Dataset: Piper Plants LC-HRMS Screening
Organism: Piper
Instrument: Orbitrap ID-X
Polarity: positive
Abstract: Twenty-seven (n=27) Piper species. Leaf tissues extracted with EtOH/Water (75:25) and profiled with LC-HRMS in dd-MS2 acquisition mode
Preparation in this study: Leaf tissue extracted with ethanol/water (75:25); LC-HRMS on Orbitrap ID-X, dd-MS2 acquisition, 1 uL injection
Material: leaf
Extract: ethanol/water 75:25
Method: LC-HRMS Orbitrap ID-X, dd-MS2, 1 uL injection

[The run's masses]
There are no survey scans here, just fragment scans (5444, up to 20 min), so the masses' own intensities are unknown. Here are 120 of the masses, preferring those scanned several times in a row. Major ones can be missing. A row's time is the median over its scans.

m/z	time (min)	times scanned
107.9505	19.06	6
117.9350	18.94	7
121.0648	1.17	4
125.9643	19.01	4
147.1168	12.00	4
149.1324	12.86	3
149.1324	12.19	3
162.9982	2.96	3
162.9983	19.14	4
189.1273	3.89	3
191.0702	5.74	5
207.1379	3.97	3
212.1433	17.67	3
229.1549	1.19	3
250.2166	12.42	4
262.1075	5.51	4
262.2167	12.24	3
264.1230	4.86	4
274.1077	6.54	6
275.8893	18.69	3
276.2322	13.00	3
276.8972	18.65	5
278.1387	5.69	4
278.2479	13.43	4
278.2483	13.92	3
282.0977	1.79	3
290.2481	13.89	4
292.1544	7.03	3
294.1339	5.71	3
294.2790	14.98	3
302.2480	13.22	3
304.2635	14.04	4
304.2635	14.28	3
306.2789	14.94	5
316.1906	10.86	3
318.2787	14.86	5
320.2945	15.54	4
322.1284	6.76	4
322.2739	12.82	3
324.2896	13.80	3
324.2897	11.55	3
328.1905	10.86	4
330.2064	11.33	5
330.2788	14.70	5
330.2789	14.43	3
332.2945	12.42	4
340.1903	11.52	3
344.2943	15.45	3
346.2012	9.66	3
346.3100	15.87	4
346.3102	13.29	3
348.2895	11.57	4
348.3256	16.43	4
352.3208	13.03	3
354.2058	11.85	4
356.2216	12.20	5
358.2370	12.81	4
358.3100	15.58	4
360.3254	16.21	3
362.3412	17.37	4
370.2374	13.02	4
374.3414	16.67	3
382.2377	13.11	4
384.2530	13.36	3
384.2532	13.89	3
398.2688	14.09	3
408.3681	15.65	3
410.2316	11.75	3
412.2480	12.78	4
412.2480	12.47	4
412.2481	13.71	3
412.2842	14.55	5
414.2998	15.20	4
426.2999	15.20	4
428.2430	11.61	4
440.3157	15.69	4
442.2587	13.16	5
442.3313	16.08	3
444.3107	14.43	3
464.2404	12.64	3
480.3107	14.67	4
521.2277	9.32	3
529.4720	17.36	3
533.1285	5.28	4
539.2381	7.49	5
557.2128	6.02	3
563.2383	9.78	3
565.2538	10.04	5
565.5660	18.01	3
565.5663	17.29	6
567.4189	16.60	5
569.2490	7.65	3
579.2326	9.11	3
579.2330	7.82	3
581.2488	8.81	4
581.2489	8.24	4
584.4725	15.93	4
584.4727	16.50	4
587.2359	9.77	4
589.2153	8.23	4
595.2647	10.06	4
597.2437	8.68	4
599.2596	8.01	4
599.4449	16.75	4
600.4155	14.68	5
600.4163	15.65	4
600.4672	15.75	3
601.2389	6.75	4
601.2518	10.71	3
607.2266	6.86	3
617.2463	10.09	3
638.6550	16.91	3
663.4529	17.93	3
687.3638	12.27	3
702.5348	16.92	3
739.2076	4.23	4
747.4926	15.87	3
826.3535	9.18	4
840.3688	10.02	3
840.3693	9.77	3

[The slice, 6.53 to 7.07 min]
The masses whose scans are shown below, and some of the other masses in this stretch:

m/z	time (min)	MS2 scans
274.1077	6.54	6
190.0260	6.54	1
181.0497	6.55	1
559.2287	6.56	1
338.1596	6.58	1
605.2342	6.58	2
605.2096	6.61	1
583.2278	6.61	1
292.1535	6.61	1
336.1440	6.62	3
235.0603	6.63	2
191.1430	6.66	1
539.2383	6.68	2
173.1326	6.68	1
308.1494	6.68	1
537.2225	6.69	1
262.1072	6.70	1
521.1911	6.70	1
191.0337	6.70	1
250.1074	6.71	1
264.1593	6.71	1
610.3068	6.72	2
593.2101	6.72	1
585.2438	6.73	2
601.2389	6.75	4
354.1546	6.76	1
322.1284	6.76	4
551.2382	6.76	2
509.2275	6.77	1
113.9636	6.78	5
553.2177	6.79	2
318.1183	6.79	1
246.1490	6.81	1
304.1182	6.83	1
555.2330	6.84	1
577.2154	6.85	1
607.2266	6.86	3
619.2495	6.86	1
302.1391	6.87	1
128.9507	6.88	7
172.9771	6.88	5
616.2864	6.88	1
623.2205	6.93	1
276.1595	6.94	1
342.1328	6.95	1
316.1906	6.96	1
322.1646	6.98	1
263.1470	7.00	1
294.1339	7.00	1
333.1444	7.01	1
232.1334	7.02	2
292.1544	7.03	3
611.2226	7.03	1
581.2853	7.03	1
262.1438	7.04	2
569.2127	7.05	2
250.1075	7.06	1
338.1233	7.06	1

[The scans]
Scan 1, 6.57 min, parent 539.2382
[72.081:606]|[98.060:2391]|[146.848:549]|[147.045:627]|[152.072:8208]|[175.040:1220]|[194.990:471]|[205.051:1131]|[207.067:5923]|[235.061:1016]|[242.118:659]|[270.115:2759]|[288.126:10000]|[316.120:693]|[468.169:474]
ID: Small ions: 98.060 C5H8NO+, 72.081 C4H10N+.

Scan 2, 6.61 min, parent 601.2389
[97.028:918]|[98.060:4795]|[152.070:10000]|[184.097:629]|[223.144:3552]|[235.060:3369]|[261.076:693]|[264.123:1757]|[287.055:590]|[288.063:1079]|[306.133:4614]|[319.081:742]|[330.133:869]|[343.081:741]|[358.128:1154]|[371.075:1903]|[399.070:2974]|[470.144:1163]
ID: Small ions: 152.070 C8H10NO2+, 98.060 C5H8NO+, 97.028 C5H5O2+. Candidate ion formulas, none certain: C30H37N2O11+ 0.26.

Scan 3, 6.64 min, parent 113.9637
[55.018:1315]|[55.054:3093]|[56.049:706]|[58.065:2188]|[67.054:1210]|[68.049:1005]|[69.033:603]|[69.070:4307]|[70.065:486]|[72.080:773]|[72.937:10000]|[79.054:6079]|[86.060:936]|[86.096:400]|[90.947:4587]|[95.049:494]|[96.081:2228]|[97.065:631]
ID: Reads as iron adduct ion (FeC2H4NO+). A better scan would help confirm this. Confidence 0.95.

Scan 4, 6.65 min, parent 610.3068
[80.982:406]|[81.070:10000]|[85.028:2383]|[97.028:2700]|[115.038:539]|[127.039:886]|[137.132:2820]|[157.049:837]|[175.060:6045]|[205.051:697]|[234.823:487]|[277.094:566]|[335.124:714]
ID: Small ions: 137.132 C10H17+, 127.039 C6H7O3+, 115.038 C5H7O3+, 97.028 C5H5O2+, 85.028 C4H5O2+, 81.070 C6H9+.

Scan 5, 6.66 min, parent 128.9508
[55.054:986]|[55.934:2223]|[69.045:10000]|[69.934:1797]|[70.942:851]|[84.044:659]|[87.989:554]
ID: Tentative composition C2H3Cl2O2+. The call may need more than this one scan. Some main peaks are unassigned, so the spectrum may be mixed.

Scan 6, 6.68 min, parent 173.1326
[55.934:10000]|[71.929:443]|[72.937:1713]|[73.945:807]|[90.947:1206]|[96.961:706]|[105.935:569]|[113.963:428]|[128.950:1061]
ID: Reads as inorganic or metal-containing ion. Confidence 0.80.

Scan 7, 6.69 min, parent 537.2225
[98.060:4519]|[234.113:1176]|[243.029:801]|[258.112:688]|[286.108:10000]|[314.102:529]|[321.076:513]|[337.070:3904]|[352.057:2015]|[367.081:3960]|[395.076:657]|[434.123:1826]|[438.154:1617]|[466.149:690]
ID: Tentative composition C29H33N2O8+. Confidence 0.51.
Peak formulas, by exact mass: 98.060 = C5H8NO+; 234.113 = C13H16NO3+; 243.029 = C13H7O5+; 258.112 = C15H16NO3+; 286.108 = C16H16NO4+; 314.102 = C17H16NO5+; 321.076 = C19H13O5+; 337.070 = C19H13O6+; 352.057 = C19H12O7+•; 367.081 = C20H15O7+; 395.076 = C21H15O8+; 434.123 = C24H20NO7+; 438.154 = C24H24NO7+ loss of C5H9NO; 466.149 = C25H24NO8+ loss of C4H9N

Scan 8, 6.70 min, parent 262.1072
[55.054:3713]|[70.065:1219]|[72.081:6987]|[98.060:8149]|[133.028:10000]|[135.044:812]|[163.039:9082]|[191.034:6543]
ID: Composition C14H16NO4+; not identified further. Confidence 1.00.
Peak formulas, by exact mass: 55.054 = C4H7+; 70.065 = C4H8N+; 72.081 = C4H10N+; 98.060 = C5H8NO+; 133.028 = C8H5O2+; 135.044 = C8H7O2+; 163.039 = C9H7O3+ loss of C5H9NO; 191.034 = C10H7O4+ loss of C4H9N

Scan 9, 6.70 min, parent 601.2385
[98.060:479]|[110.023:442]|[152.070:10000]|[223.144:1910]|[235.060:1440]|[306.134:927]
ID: Small ions: 152.070 C8H10NO2+. Candidate ion formulas, none certain: C30H37N2O11+ 0.26.

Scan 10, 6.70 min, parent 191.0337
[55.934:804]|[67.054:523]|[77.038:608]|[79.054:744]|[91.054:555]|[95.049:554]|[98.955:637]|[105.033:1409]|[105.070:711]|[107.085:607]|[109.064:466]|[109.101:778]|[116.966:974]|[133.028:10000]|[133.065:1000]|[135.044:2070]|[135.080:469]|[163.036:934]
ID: C10H7O4+; most likely C10H6O4 as [M+H]+. No structure assigned. Confidence 0.94.
Chance of each structure for C10H6O4 [M+H]+: 0.06 [1,3]dioxolo[4,5-c]chromen-4-one, O=c1oc2ccccc2c2c1OCO2; 0.04 Ayapin, O=c1ccc2cc3c(cc2o1)OCO3; 0.90 something else
Peak formulas, by exact mass: 77.038 = C6H5+; 91.054 = C7H7+ loss of C3O4; 105.033 = C7H5O+ loss of C3H2O3; 133.028 = C8H5O2+ loss of C2H2O2; 135.044 = C8H7O2+ loss of C2O2

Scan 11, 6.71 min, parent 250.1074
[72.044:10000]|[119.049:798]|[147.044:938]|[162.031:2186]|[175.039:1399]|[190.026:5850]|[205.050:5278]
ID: C13H16NO4+; most likely C13H15NO4 as [M+H]+. No structure assigned. Confidence 1.00.
Chance of each structure for C13H15NO4 [M+H]+: 0.17 COc1cc2c(cc1C=CC(=O)N(C)C)OCO2 (in silico); 0.83 something else
Peak formulas, by exact mass: 72.044 = C3H6NO+; 119.049 = C8H7O+; 147.044 = C9H7O2+; 162.031 = C9H6O3+•; 175.039 = C10H7O3+ loss of C3H9NO; 190.026 = C10H6O4+•; 205.050 = C11H9O4+ loss of C2H7N

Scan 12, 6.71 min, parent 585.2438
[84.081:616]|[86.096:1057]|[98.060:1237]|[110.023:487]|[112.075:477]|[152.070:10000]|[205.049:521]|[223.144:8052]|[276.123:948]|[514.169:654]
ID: Small ions: 152.070 C8H10NO2+, 98.060 C5H8NO+, 86.096 C5H12N+, 84.081 C5H10N+. Candidate ion formulas, none certain: C30H37N2O10+ 0.29.

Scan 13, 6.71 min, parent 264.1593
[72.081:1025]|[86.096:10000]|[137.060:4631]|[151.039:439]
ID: Composition C15H22NO3+; not identified further. Confidence 0.99.
Peak formulas, by exact mass: 72.081 = C4H10N+; 86.096 = C5H12N+; 137.060 = C8H9O2+; 151.039 = C8H7O3+

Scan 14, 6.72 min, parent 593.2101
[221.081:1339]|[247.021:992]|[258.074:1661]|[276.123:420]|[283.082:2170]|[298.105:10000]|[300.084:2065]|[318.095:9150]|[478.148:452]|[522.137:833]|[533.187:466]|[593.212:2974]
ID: C29H34N2NaO10+; most likely C29H34N2O10 as [M+Na]+. No structure assigned. Confidence 0.80. Class: Benzodioxoles. Another ion of the same compound would help confirm this.
Peak formulas, by exact mass: 221.081 = C12H13O4+; 247.021 = C10H8NaO6+; 258.074 = C12H13NNaO4+; 276.123 = C15H18NO4+; 283.082 = C14H14NNaO4+•; 298.105 = C15H17NNaO4+; 300.084 = C14H15NNaO5+; 318.095 = C14H17NNaO6+; 522.137 = C25H25NNaO10+ loss of C4H9N; 533.187 = C27H30N2NaO8+ loss of C2H4O2; 593.212 = precursor

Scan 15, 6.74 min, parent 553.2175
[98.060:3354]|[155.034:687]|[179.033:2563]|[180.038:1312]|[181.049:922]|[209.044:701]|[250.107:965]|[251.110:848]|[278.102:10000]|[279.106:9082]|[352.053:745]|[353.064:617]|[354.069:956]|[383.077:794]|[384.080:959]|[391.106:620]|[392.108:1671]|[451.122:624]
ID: Tentative composition C29H33N2O9+. Another ion of the same compound would help confirm this. Confidence 0.88.
Peak formulas, by exact mass: 98.060 = C5H8NO+; 155.034 = C7H7O4+; 179.033 = C9H7O4+; 181.049 = C9H9O4+; 209.044 = C10H9O5+; 250.107 = C13H16NO4+; 278.102 = C14H16NO5+; 353.064 = C19H13O7+; 392.108 = C19H20O9+•

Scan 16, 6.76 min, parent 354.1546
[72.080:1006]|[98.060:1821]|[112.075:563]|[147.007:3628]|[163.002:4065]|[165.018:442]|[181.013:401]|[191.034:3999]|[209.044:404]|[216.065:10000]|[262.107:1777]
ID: Tentative composition C17H24NO7+. Another ion of the same compound would help confirm this. Confidence 0.72.
Peak formulas, by exact mass: 72.080 = C4H10N+; 98.060 = C5H8NO+; 112.075 = C6H10NO+; 165.018 = C8H5O4+; 181.013 = C8H5O5+; 191.034 = C10H7O4+; 209.044 = C10H9O5+; 262.107 = C14H16NO4+ loss of C3H8O3

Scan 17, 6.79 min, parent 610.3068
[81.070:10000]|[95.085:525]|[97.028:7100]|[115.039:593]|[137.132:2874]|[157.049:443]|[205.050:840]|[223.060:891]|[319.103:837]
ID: Tentative composition C27H48NO14+. Confidence 0.51.
Peak formulas, by exact mass: 81.070 = C6H9+; 95.085 = C7H11+; 97.028 = C5H5O2+; 115.039 = C5H7O3+; 137.132 = C10H17+; 157.049 = C7H9O4+; 205.050 = C11H9O4+; 223.060 = C11H11O5+; 319.103 = C13H19O9+

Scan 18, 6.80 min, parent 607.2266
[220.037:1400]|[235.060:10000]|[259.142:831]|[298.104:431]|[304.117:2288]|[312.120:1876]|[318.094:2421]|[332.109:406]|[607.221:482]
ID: Tentative composition C30H36N2NaO10+. Another ion of the same compound would help confirm this. Confidence 0.76.
Peak formulas, by exact mass: 220.037 = C12H7NNaO2+; 235.060 = C12H11O5+; 259.142 = C13H20N2NaO2+; 298.104 = C15H17NNaO4+; 304.117 = C16H18NO5+; 312.120 = C16H19NNaO4+; 318.094 = C14H17NNaO6+; 332.109 = C15H19NNaO6+; 607.221 = precursor

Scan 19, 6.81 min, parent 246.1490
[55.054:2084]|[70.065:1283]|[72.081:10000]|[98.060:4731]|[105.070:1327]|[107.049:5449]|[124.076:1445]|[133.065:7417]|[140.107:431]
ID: Composition C15H20NO2+; not identified further. Confidence 0.98.
Peak formulas, by exact mass: 55.054 = C4H7+; 70.065 = C4H8N+; 72.081 = C4H10N+; 98.060 = C5H8NO+; 105.070 = C8H9+; 107.049 = C7H7O+; 124.076 = C7H10NO+; 133.065 = C9H9O+; 140.107 = C8H14NO+

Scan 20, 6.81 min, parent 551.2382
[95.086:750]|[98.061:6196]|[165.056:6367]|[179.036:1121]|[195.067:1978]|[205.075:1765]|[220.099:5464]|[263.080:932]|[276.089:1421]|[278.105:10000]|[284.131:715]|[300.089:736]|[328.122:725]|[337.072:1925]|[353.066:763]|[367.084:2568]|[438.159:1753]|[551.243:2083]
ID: C30H35N2O8+; most likely C30H34N2O8 as [M+H]+. No structure assigned. A better scan would help confirm this. Confidence 0.76.
Peak formulas, by exact mass: 95.086 = C7H11+; 98.061 = C5H8NO+; 195.067 = C13H9NO+•; 205.075 = C14H9N2+; 220.099 = C15H12N2+•; 263.080 = C16H11N2O2+; 276.089 = C17H12N2O2+•; 278.105 = C17H14N2O2+•; 353.066 = C19H13O7+; 551.243 = precursor

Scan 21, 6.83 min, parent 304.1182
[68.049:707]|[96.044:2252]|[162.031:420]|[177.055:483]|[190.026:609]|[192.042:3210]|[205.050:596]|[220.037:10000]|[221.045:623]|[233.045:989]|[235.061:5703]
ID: Composition C16H18NO5+; not identified further. Confidence 0.96.
Peak formulas, by exact mass: 68.049 = C4H6N+; 96.044 = C5H6NO+; 177.055 = C10H9O3+; 192.042 = C10H8O4+•; 205.050 = C11H9O4+ loss of C5H9NO; 220.037 = C11H8O5+•; 221.045 = C11H9O5+ loss of C5H9N; 233.045 = C12H9O5+ loss of C4H9N; 235.061 = C12H11O5+ loss of C4H7N

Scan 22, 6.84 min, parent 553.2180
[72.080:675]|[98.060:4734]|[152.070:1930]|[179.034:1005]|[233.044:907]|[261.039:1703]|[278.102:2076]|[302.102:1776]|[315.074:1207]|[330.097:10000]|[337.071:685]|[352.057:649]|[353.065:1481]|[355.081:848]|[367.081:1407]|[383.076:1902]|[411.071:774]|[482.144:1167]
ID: Composition C29H33N2O9+; not identified further. Another ion of the same compound would help confirm this. Confidence 0.91.
Peak formulas, by exact mass: 72.080 = C4H10N+; 98.060 = C5H8NO+; 152.070 = C8H10NO2+; 179.034 = C9H7O4+; 233.044 = C12H9O5+; 261.039 = C13H9O6+; 278.102 = C14H16NO5+; 302.102 = C16H16NO5+; 315.074 = C16H13NO6+•; 330.097 = C17H16NO6+; 337.071 = C19H13O6+; 353.065 = C19H13O7+; 355.081 = C19H15O7+; 367.081 = C20H15O7+; 383.076 = C20H15O8+; 411.071 = C21H15O9+; 482.144 = C25H24NO9+ loss of C4H9N

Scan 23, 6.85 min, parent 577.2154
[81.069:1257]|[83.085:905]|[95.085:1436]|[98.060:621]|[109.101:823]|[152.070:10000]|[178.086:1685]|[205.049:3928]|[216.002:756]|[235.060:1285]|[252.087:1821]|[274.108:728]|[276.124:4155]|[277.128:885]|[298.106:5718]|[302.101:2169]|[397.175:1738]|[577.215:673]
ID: Small ions: 152.070 C8H10NO2+, 109.101 C8H13+, 98.060 C5H8NO+, 95.085 C7H11+, 83.085 C6H11+, 81.069 C6H9+. Candidate ion formulas, none certain: C29H34N2NaO9+ 0.16.

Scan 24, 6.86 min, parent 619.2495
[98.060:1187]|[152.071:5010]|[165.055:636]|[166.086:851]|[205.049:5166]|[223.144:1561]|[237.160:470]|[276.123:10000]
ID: Small ions: 166.086 C9H12NO2+, 152.071 C8H10NO2+, 98.060 C5H8NO+. Candidate ion formulas, none certain: C30H39N2O12+ 0.27.

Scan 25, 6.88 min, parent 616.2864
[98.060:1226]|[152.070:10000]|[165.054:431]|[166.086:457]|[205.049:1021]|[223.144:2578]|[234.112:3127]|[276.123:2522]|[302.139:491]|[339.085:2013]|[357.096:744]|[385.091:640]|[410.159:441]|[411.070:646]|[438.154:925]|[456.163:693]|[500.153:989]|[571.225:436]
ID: Small ions: 152.070 C8H10NO2+, 98.060 C5H8NO+. Candidate ion formulas, none certain: C31H42N3O10+ 0.20.

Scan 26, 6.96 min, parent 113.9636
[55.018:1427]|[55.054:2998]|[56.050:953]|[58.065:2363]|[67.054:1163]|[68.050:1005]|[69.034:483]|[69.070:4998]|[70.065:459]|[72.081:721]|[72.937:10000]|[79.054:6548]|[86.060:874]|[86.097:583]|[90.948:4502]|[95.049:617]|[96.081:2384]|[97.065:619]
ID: Reads as iron adduct ion (FeC2H4NO+). A better scan would help confirm this. Confidence 0.95.

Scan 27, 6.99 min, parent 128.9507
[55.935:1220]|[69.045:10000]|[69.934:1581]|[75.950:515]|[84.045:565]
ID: Tentative composition C2H3Cl2O2+. The call may need more than this one scan. Some main peaks are unassigned, so the spectrum may be mixed.

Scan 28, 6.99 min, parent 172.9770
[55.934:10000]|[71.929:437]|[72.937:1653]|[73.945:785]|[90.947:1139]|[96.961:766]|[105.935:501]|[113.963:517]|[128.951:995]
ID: Reads as inorganic or metal-containing ion. Confidence 0.80.

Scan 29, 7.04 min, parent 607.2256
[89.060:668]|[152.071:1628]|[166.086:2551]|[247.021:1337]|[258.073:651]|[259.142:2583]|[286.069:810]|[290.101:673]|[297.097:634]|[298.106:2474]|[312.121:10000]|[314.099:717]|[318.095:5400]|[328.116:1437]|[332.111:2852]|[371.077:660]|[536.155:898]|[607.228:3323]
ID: Small ions: 152.071 C8H10NO2+, 89.060 C4H9O2+.

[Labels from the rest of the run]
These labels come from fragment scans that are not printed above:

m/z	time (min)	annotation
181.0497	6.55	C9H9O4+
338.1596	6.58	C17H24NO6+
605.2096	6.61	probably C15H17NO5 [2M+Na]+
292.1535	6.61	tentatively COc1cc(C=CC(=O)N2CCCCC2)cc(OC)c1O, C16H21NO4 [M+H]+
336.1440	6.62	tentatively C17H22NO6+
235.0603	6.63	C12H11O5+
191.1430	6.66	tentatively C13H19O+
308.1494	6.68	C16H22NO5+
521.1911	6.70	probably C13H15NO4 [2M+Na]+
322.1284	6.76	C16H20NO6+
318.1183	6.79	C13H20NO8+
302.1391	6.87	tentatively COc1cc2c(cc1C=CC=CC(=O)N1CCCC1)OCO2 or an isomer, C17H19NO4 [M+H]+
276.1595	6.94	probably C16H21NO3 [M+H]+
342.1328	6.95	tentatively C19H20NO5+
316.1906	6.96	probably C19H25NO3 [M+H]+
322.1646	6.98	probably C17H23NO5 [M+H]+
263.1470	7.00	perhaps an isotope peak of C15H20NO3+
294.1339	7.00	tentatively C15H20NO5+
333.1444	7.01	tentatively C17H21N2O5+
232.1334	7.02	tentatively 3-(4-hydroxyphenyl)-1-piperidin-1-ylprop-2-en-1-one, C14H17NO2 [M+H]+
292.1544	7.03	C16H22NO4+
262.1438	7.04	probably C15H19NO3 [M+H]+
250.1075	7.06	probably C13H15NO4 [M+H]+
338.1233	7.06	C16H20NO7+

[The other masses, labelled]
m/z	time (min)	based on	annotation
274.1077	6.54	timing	probably [M+H-H2O]+ of the molecule that gives 605.2096 (C15H17NO5)
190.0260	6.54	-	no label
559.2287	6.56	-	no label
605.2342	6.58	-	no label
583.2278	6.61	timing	probably [2M+H]+ of the molecule that gives 605.2096 (C15H17NO5)
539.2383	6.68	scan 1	no label
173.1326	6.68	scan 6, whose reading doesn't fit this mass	no label
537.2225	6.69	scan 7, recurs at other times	tentatively C29H33N2O8+ (perhaps background, or a peak's tail)
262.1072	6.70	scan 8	C14H16NO4+
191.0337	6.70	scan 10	probably C10H6O4 [M+H]+
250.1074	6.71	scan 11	probably C13H15NO4 [M+H]+
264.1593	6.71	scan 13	C15H22NO3+
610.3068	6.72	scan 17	tentatively C27H48NO14+
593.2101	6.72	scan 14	probably C29H34N2O10 [M+Na]+
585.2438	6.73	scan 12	no label
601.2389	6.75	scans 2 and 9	no label
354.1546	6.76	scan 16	tentatively C17H24NO7+
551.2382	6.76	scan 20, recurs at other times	probably C30H34N2O8 [M+H]+ (perhaps background, or a peak's tail)
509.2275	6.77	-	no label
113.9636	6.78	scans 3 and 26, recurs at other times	probably an iron adduct ion (perhaps background, or a peak's tail)
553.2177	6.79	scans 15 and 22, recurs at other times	tentatively C29H33N2O9+ (perhaps background, or a peak's tail)
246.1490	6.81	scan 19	C15H20NO2+
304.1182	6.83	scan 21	C16H18NO5+
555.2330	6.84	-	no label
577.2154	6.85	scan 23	no label
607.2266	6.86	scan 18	tentatively C30H36N2NaO10+
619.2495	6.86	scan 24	no label
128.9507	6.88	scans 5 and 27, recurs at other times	tentatively C2H3Cl2O2+ (the spectrum may be mixed) (perhaps background, or a peak's tail)
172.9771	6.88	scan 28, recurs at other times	probably an inorganic or metal-containing ion (perhaps background, or a peak's tail)
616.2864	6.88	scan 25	no label
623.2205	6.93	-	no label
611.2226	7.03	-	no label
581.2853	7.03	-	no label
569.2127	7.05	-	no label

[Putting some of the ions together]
- At 6.61 min, 3 masses probably come from one molecule, C15H17NO5: 605.2096 [2M+Na]+, 274.1077 [M+H-H2O]+ and 583.2278 [2M+H]+.